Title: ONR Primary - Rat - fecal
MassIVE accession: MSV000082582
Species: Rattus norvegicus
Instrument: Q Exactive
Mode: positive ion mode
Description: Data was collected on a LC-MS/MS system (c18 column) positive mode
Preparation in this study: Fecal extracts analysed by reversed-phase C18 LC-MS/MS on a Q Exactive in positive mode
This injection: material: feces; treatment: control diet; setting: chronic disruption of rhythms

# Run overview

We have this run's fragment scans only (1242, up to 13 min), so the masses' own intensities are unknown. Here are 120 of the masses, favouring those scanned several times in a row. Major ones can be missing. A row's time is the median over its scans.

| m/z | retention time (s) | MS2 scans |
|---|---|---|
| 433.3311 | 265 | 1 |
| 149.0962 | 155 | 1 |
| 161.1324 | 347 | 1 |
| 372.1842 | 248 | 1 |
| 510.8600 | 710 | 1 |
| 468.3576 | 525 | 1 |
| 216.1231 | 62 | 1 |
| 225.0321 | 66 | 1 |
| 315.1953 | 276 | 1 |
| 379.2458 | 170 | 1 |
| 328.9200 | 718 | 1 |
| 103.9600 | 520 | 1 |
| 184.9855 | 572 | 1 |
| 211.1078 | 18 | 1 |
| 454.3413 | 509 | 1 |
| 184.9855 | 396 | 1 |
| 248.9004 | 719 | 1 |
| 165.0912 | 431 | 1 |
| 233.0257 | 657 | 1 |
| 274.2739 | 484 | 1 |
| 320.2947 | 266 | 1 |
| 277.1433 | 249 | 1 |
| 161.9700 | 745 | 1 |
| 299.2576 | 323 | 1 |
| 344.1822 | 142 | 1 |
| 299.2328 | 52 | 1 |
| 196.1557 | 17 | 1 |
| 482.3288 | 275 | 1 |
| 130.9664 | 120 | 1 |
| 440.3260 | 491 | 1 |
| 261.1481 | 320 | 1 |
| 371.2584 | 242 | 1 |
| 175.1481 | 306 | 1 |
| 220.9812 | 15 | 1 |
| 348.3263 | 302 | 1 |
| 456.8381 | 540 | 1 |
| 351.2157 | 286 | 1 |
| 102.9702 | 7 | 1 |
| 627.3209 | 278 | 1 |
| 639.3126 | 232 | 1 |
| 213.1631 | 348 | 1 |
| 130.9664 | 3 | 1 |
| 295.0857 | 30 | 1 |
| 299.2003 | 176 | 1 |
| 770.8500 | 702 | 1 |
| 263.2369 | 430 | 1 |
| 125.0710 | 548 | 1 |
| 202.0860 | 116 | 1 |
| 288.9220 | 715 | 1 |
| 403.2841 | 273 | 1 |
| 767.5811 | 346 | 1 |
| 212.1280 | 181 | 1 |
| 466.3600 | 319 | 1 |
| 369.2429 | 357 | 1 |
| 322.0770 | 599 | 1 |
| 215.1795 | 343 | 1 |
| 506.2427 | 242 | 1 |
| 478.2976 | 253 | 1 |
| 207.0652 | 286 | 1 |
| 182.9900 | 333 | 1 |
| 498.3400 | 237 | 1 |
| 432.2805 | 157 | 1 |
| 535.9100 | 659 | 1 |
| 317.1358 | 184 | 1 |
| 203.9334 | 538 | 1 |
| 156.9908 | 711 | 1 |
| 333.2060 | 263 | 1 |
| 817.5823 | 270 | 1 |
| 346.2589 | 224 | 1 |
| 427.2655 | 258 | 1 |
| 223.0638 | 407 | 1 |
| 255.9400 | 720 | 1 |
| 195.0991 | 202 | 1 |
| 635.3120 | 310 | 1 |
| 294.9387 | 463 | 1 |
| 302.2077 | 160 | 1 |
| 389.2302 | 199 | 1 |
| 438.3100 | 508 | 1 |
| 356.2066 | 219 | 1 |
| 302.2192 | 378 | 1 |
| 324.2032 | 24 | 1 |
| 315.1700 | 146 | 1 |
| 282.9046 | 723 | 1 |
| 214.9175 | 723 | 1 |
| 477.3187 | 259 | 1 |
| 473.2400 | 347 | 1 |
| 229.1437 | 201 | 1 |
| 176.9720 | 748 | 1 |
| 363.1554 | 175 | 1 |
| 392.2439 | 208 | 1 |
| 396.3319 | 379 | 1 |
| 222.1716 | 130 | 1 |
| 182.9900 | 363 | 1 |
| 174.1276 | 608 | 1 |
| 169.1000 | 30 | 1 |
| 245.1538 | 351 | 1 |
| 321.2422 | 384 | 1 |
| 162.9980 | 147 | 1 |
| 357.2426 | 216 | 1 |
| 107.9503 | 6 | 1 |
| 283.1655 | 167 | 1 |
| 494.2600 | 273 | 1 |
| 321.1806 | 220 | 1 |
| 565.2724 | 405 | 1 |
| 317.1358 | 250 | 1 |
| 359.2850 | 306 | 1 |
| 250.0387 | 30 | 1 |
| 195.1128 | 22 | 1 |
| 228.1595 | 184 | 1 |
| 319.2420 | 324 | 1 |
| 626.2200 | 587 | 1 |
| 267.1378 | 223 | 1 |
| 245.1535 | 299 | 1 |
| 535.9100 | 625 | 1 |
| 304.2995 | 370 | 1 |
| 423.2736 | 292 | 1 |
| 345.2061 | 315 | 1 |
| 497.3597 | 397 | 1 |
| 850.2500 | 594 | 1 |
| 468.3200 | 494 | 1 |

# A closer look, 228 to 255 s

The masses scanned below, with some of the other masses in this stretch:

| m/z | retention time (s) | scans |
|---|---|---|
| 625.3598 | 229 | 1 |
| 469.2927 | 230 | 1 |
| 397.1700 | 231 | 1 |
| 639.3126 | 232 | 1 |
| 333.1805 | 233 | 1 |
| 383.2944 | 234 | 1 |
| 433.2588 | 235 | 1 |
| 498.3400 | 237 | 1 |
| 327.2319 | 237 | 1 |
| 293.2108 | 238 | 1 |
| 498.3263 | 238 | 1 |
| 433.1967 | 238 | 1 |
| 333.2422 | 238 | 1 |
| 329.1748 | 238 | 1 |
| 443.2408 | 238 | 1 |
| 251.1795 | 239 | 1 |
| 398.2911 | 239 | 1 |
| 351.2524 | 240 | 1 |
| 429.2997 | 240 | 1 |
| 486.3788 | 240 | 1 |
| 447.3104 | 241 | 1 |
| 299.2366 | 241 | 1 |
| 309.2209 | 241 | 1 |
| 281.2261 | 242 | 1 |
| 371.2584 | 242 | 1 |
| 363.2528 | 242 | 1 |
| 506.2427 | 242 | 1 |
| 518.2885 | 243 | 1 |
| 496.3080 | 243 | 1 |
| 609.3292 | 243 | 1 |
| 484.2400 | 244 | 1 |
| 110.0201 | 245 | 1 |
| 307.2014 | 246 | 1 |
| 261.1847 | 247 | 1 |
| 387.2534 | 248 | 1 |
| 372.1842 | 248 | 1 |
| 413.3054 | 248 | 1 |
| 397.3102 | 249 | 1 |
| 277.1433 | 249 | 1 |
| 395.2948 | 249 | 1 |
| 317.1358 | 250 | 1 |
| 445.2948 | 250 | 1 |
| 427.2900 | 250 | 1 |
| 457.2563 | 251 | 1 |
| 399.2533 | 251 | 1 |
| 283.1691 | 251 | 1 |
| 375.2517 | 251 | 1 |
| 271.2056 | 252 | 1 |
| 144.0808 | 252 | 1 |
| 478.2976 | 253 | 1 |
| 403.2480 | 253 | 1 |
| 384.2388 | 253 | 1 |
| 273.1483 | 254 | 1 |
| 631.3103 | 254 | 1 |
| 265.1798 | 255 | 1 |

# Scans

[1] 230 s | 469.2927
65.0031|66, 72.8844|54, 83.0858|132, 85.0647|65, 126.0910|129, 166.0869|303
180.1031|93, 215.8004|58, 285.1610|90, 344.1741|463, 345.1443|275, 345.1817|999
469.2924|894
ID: Ion formula probably C27H42NaO5+. This ion alone may not settle the call. Some main peaks are unassigned, so the spectrum may be mixed.

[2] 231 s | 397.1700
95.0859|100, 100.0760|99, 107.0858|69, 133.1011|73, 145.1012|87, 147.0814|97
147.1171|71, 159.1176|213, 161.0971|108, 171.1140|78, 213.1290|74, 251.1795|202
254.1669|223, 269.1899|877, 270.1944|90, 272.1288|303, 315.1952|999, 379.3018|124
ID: Small ions: 159.1176 C12H15+, 147.1171 C11H15+, 145.1012 C11H13+, 133.1011 C10H13+, 107.0858 C8H11+, 100.0760 C5H10NO+, 95.0859 C7H11+.

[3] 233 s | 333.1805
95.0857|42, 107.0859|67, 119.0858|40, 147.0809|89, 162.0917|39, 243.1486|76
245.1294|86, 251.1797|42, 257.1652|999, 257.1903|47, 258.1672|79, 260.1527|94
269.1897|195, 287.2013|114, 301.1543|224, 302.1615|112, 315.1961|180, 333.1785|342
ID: Ion C18H25N2O4+, likely [M+H]+ of C18H24N2O4; structure open.
Peak formulas, by exact mass:
95.0857 = C7H11+
107.0859 = C8H11+
119.0858 = C9H11+
147.0809 = C10H11O+ loss of C8H14N2O3
243.1486 = C15H19N2O+ loss of C3H6O3
245.1294 = C14H17N2O2+ loss of C4H8O2
257.1652 = C16H21N2O+ loss of C2H4O3
301.1543 = C17H21N2O3+ loss of CH4O
302.1615 = C17H22N2O3+•
333.1785 = C18H25N2O4+ precursor

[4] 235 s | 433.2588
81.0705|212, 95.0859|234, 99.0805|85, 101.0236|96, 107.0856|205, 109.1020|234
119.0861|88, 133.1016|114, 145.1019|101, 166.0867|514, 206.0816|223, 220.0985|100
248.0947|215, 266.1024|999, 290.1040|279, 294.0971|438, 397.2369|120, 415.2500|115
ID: The ion is C25H37O6+. A better scan would help confirm this. Some main peaks are unassigned, so the spectrum may be mixed.

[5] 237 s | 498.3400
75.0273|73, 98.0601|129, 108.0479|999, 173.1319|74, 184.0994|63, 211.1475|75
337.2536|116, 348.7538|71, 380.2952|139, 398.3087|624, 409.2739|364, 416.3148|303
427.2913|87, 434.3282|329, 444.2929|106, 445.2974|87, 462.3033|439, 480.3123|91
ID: Ion formula probably C27H48NO7+. A better scan would help confirm this.

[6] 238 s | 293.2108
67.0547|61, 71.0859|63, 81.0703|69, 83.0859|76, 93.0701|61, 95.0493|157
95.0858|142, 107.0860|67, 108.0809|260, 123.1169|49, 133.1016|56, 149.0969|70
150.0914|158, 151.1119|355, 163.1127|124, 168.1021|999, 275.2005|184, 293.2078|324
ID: The ion is C18H29O3+.

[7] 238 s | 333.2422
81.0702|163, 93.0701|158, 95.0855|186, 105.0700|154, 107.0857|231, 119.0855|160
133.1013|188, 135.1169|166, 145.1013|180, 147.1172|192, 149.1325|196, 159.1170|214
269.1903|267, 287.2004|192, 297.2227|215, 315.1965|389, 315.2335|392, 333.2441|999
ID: Ion C21H33O3+, likely [M+H]+ of C21H32O3; structure open. Likely class: Steroids and steroid derivatives.
Peak formulas, by exact mass:
81.0702 = C6H9+
93.0701 = C7H9+
95.0855 = C7H11+
105.0700 = C8H9+
107.0857 = C8H11+
119.0855 = C9H11+
133.1013 = C10H13+
135.1169 = C10H15+ loss of C11H18O3
145.1013 = C11H13+ loss of C10H20O3
147.1172 = C11H15+ loss of C10H18O3
149.1325 = C11H17+ loss of C10H16O3
159.1170 = C12H15+ loss of C9H18O3
269.1903 = C19H25O+
287.2004 = C19H27O2+ loss of C2H6O
297.2227 = C21H29O+ loss of 2 H2O
315.2335 = C21H31O2+ loss of H2O
333.2441 = C21H33O3+ precursor
Ranked candidates for C21H32O3 [M+H]+:
Alfaxalone, CC(=O)C1CCC2C3CCC4CC(O)CCC4(C)C3C(=O)CC12C, p=0.14
5beta-dihydrodeoxycorticosterone, CC12CCC(=O)CC1CCC1C2CCC2(C)C(C(=O)CO)CCC12, p=0.10
CC(O)C1CCC2C3C(=O)C=C4CC(O)CCC4(C)C3CCC12C, p=0.07
oxymetholone, CC12CC(=CO)C(=O)CC1CCC1C2CCC2(C)C1CCC2(C)O, p=0.05
none of these, p=0.64

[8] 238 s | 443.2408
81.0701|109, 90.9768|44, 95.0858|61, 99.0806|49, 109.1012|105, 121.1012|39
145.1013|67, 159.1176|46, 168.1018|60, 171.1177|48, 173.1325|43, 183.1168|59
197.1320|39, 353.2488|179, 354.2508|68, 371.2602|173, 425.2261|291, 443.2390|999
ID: Ion C24H36NaO6+, likely [M+Na]+ of C24H36O6; structure open.
Peak formulas, by exact mass:
81.0701 = C6H9+
95.0858 = C7H11+
99.0806 = C6H11O+
109.1012 = C8H13+
121.1012 = C9H13+
145.1013 = C11H13+
159.1176 = C12H15+
171.1177 = C13H15+
173.1325 = C13H17+
183.1168 = C14H15+
197.1320 = C15H17+
443.2390 = C24H36NaO6+ precursor

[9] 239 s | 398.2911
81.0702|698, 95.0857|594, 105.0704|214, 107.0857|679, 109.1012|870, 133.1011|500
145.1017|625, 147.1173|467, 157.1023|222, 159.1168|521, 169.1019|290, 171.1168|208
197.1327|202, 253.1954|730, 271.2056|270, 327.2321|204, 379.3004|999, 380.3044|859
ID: Ion C22H40NO5+, likely [M+NH4]+ of C22H36O5; structure open. Likely class: Steroids and steroid derivatives.
Peak formulas, by exact mass:
81.0702 = C6H9+
95.0857 = C7H11+
105.0704 = C8H9+
107.0857 = C8H11+
109.1012 = C8H13+
133.1011 = C10H13+
145.1017 = C11H13+
147.1173 = C11H15+
157.1023 = C12H13+
159.1168 = C12H15+
169.1019 = C13H13+
171.1168 = C13H15+
197.1327 = C15H17+
253.1954 = C19H25+
271.2056 = C19H27O+
327.2321 = C22H31O2+
Ranked candidates for C22H36O5 [M+NH4]+:
Dinorhyocholic acid, CC(C(=O)O)C1CCC2C3C(O)C(O)C4CC(O)CCC4(C)C3CCC12C, p=0.11
Dinoravicholic acid, CC(C(=O)O)C1C(O)CC2C3C(O)CC4CC(O)CCC4(C)C3CCC21C, p=0.07
CC(C(=O)O)C1CCC2C3CCC4CC(O)(O)CCC4(C)C3CC(O)C12C, p=0.04
none of these, p=0.78

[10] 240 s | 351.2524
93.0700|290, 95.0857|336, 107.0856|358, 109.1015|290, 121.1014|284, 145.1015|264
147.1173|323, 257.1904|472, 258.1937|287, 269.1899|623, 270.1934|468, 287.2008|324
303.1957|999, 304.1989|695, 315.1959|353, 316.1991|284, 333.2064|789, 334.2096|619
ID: Ion formula probably C21H35O4+.
Peak formulas, by exact mass:
93.0700 = C7H9+
95.0857 = C7H11+
107.0856 = C8H11+
109.1015 = C8H13+
121.1014 = C9H13+
145.1015 = C11H13+
147.1173 = C11H15+
257.1904 = C18H25O+
269.1899 = C19H25O+
287.2008 = C19H27O2+
303.1957 = C19H27O3+
Ranked candidates for C21H34O4 [M+H]+:
3alpha,20alpha,21-Trihydroxy-5beta-pregnane-11-one, CC12CC(=O)C3C(CCC4CC(O)CCC43C)C1CCC2C(O)CO, p=0.12
Pregnanetriolone, CC(O)C1(O)CCC2C3CCC4CC(O)CCC4(C)C3C(=O)CC21C, p=0.06
none of these, p=0.82

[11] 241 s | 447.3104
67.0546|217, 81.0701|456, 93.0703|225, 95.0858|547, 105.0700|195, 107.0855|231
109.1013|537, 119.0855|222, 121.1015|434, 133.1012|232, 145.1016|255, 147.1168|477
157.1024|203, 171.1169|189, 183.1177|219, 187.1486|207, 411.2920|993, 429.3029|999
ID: The ion is C27H43O5+. Likely class: Steroids and steroid derivatives.
Peak formulas, by exact mass:
67.0546 = C5H7+
81.0701 = C6H9+
93.0703 = C7H9+
95.0858 = C7H11+
105.0700 = C8H9+
107.0855 = C8H11+
109.1013 = C8H13+
119.0855 = C9H11+
121.1015 = C9H13+
133.1012 = C10H13+
145.1016 = C11H13+
147.1168 = C11H15+
171.1169 = C13H15+
183.1177 = C14H15+
187.1486 = C14H19+
411.2920 = C27H39O3+ loss of 2 H2O

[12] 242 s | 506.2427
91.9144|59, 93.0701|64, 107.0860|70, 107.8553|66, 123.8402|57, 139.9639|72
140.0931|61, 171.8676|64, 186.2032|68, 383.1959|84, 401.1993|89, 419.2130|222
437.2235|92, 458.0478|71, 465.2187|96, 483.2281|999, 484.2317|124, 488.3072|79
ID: Small ions: 140.0931 C5H10N5+, 107.0860 C8H11+, 93.0701 C7H9+.

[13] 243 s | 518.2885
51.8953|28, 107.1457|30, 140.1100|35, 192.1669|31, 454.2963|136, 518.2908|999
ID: Ion formula probably C27H45NNaO5S+. A better scan would help confirm this.

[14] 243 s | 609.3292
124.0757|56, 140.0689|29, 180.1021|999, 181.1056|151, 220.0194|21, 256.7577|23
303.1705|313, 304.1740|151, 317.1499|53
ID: Ion formula probably C33H45N4O7+. Likely class: Tetrapyrroles and derivatives.
Peak formulas, by exact mass:
124.0757 = C7H10NO+
180.1021 = C10H14NO2+
303.1705 = C17H23N2O3+
317.1499 = C17H21N2O4+

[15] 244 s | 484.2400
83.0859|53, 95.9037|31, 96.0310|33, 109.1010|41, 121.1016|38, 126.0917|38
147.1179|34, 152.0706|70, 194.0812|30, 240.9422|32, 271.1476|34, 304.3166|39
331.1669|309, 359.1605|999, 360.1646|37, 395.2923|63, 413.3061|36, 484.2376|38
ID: Small ions: 83.0859 C6H11+.

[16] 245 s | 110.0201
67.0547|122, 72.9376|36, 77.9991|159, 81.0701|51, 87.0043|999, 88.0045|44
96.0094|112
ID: Reads as inorganic or metal-containing ion. A better scan would help confirm this.

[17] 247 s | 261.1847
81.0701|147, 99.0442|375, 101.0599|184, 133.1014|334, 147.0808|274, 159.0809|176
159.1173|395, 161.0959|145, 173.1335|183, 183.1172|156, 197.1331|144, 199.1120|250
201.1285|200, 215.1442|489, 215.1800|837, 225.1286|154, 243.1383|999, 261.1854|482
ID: Ion C17H25O2+, likely [M+H]+ of C17H24O2; structure open.
Peak formulas, by exact mass:
81.0701 = C6H9+ loss of C11H16O2
99.0442 = C5H7O2+ loss of C12H18
101.0599 = C5H9O2+ loss of C12H16
133.1014 = C10H13+ loss of C7H12O2
147.0808 = C10H11O+ loss of C7H14O
159.0809 = C11H11O+ loss of C6H14O
159.1173 = C12H15+ loss of C5H10O2
161.0959 = C11H13O+ loss of C6H12O
173.1335 = C13H17+ loss of C4H8O2
183.1172 = C14H15+
197.1331 = C15H17+
199.1120 = C14H15O+
201.1285 = C14H17O+ loss of C3H8O
215.1442 = C15H19O+ loss of C2H6O
215.1800 = C16H23+ loss of CH2O2
261.1854 = C17H25O2+ precursor

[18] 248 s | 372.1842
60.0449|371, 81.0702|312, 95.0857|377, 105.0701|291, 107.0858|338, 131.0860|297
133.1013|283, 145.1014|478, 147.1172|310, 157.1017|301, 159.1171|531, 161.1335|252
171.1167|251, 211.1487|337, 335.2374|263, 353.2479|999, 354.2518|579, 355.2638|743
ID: Small ions: 171.1167 C13H15+, 159.1171 C12H15+, 157.1017 C12H13+, 147.1172 C11H15+, 145.1014 C11H13+, 133.1013 C10H13+, 131.0860 C10H11+, 107.0858 C8H11+, 105.0701 C8H9+, 95.0857 C7H11+, 81.0702 C6H9+, 60.0449 C2H6NO+.

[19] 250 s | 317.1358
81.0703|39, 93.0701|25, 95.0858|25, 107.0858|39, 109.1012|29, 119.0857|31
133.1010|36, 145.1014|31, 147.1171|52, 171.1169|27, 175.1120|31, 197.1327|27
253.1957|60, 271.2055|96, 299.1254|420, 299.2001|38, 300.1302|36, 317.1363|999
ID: Ion C16H22NaO5+, likely [M+Na]+ of C16H22O5; structure open.
Peak formulas, by exact mass:
81.0703 = C6H9+
93.0701 = C7H9+
95.0858 = C7H11+
107.0858 = C8H11+
109.1012 = C8H13+
119.0857 = C9H11+ loss of C7H11NaO5
133.1010 = C10H13+ loss of C6H9NaO5
145.1014 = C11H13+ loss of C5H9NaO5
147.1171 = C11H15+ loss of C5H7NaO5
171.1169 = C13H15+ loss of C3H7NaO5
175.1120 = C12H15O+ loss of C4H7NaO4
197.1327 = C15H17+
299.1254 = C16H20NaO4+ loss of H2O
317.1363 = C16H22NaO5+ precursor

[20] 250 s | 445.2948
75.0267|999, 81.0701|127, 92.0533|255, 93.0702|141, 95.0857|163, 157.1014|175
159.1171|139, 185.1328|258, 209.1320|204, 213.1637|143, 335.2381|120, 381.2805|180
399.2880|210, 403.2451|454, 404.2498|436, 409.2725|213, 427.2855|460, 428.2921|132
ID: Mass differences fit H2O to 427.2855, CH2O2 + H2O to 381.2805. Small ions: 159.1171 C12H15+, 157.1014 C12H13+, 95.0857 C7H11+, 93.0702 C7H9+, 81.0701 C6H9+.

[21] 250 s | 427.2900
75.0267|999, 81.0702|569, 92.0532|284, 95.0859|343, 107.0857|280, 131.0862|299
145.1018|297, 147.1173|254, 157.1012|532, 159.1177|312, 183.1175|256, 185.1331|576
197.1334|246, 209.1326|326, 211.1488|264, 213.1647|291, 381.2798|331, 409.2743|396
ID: Small ions: 159.1177 C12H15+, 157.1012 C12H13+, 147.1173 C11H15+, 145.1018 C11H13+, 131.0862 C10H11+, 107.0857 C8H11+, 95.0859 C7H11+, 81.0702 C6H9+.

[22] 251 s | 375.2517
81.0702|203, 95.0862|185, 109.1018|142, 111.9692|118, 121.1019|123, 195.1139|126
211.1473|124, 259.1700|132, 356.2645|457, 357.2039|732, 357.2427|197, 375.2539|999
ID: The ion is C23H35O4+. A better scan would help confirm this.

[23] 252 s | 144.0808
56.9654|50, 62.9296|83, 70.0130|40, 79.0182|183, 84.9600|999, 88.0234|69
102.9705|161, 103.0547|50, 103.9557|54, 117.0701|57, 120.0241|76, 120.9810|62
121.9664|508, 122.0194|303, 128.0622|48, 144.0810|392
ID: Ion formula probably C10H10N+. The call may need more than this one scan. Some main peaks are unassigned, so the spectrum may be mixed.

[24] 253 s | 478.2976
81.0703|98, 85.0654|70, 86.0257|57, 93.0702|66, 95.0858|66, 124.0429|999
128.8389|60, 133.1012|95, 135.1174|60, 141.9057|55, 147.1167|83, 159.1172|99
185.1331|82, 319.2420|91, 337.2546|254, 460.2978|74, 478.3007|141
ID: Ion formula probably C27H44NO4S+. A better scan would help confirm this.
Peak formulas, by exact mass:
81.0703 = C6H9+
85.0654 = C5H9O+
93.0702 = C7H9+
95.0858 = C7H11+
124.0429 = C3H10NO2S+
133.1012 = C10H13+
135.1174 = C10H15+
147.1167 = C11H15+
159.1172 = C12H15+
185.1331 = C14H17+
319.2420 = C24H31+
337.2546 = C24H33O+
478.3007 = C27H44NO4S+ precursor

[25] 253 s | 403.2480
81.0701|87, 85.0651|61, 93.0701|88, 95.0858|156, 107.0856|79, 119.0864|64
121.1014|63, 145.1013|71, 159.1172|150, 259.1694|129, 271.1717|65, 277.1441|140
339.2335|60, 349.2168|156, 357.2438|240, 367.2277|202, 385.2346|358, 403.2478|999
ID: The ion is C24H35O5+.
Peak formulas, by exact mass:
81.0701 = C6H9+
85.0651 = C5H9O+
93.0701 = C7H9+
95.0858 = C7H11+
107.0856 = C8H11+
119.0864 = C9H11+
121.1014 = C9H13+
145.1013 = C11H13+
159.1172 = C12H15+
259.1694 = C17H23O2+ loss of C7H12O3
277.1441 = C16H21O4+ loss of C8H14O
339.2335 = C23H31O2+ loss of CH2O2 + H2O
349.2168 = C24H29O2+ loss of 3 H2O
357.2438 = C23H33O3+ loss of CH2O2
367.2277 = C24H31O3+ loss of 2 H2O
403.2478 = C24H35O5+ precursor
Ranked candidates for C24H34O5 [M+H]+:
Dehydrocholic acid, CC(CCC(=O)O)C1CCC2C3C(=O)CC4CC(=O)CCC4(C)C3CC(=O)C12C, p=0.20
3,7,23-Trioxo-5beta-cholan-24-oic Acid, CC(CC(=O)C(=O)O)C1CCC2C3C(=O)CC4CC(=O)CCC4(C)C3CCC12C, p=0.05
3,12,15-Trioxo-5beta-cholan-24-oic Acid, CC(CCC(=O)O)C1CC(=O)C2C3CCC4CC(=O)CCC4(C)C3CC(=O)C12C, p=0.03
none of these, p=0.72

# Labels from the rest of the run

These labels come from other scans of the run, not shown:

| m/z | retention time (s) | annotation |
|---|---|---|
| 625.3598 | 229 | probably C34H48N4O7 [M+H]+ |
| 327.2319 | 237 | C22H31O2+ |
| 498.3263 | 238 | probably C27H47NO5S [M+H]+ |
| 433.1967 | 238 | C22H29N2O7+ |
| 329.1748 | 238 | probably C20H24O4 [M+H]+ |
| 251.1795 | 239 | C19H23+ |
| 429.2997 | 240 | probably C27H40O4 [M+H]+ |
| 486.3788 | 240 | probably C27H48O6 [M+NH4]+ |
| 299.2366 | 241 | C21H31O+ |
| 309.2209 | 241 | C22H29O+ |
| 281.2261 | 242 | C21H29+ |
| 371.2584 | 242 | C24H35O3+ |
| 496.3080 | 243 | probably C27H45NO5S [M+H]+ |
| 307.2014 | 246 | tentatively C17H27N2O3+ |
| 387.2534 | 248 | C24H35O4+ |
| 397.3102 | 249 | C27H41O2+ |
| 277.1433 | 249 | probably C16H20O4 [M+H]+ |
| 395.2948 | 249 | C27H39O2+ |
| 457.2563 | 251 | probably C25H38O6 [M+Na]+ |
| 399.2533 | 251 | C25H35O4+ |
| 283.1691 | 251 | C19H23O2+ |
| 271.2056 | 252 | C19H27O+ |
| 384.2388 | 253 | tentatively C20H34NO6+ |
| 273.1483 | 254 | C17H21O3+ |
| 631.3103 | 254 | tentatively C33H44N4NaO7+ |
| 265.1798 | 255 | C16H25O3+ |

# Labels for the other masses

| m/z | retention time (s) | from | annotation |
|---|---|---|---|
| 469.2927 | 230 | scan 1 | tentatively C27H42NaO5+ (the spectrum may be mixed) |
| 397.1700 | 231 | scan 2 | no label |
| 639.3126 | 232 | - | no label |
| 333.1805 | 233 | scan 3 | probably C18H24N2O4 [M+H]+ |
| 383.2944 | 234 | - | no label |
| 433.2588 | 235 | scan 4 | probably C25H37O6+ (the spectrum may be mixed) |
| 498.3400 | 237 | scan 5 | tentatively C27H48NO7+ |
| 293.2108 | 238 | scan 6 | probably C18H29O3+ |
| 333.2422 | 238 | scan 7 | probably C21H32O3 [M+H]+ |
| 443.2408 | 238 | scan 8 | probably C24H36O6 [M+Na]+ |
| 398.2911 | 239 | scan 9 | probably C22H36O5 [M+NH4]+ |
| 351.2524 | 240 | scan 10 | tentatively C21H35O4+ |
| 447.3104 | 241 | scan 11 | C27H43O5+ |
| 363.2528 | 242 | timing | probably [M+H-H2O]+ of the molecule that gives 398.2911 (C22H36O5) |
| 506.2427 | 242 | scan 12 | no label |
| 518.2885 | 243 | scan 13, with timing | probably [M+Na]+ of the molecule that gives 496.3080 (C27H45NO5S) |
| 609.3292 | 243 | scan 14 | tentatively C33H45N4O7+ |
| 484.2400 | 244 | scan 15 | no label |
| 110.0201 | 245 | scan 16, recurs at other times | probably an inorganic or metal-containing ion (perhaps background, or a peak's tail) |
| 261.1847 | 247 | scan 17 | probably C17H24O2 [M+H]+ |
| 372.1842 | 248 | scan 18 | no label |
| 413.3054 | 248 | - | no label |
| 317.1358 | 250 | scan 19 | probably C16H22O5 [M+Na]+ |
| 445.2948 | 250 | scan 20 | no label |
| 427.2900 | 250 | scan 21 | no label |
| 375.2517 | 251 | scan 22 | probably C23H35O4+ |
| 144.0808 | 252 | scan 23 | tentatively C10H10N+ (the spectrum may be mixed) |
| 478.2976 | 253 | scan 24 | tentatively C27H44NO4S+ |
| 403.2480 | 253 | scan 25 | C24H35O5+ |

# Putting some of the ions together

- At 239 s, 2 masses probably come from one molecule, C22H36O5: 398.2911 [M+NH4]+ and 363.2528 [M+H-H2O]+.
- At 243 s, 2 masses probably come from one molecule, C27H45NO5S: 496.3080 [M+H]+ and 518.2885 [M+Na]+.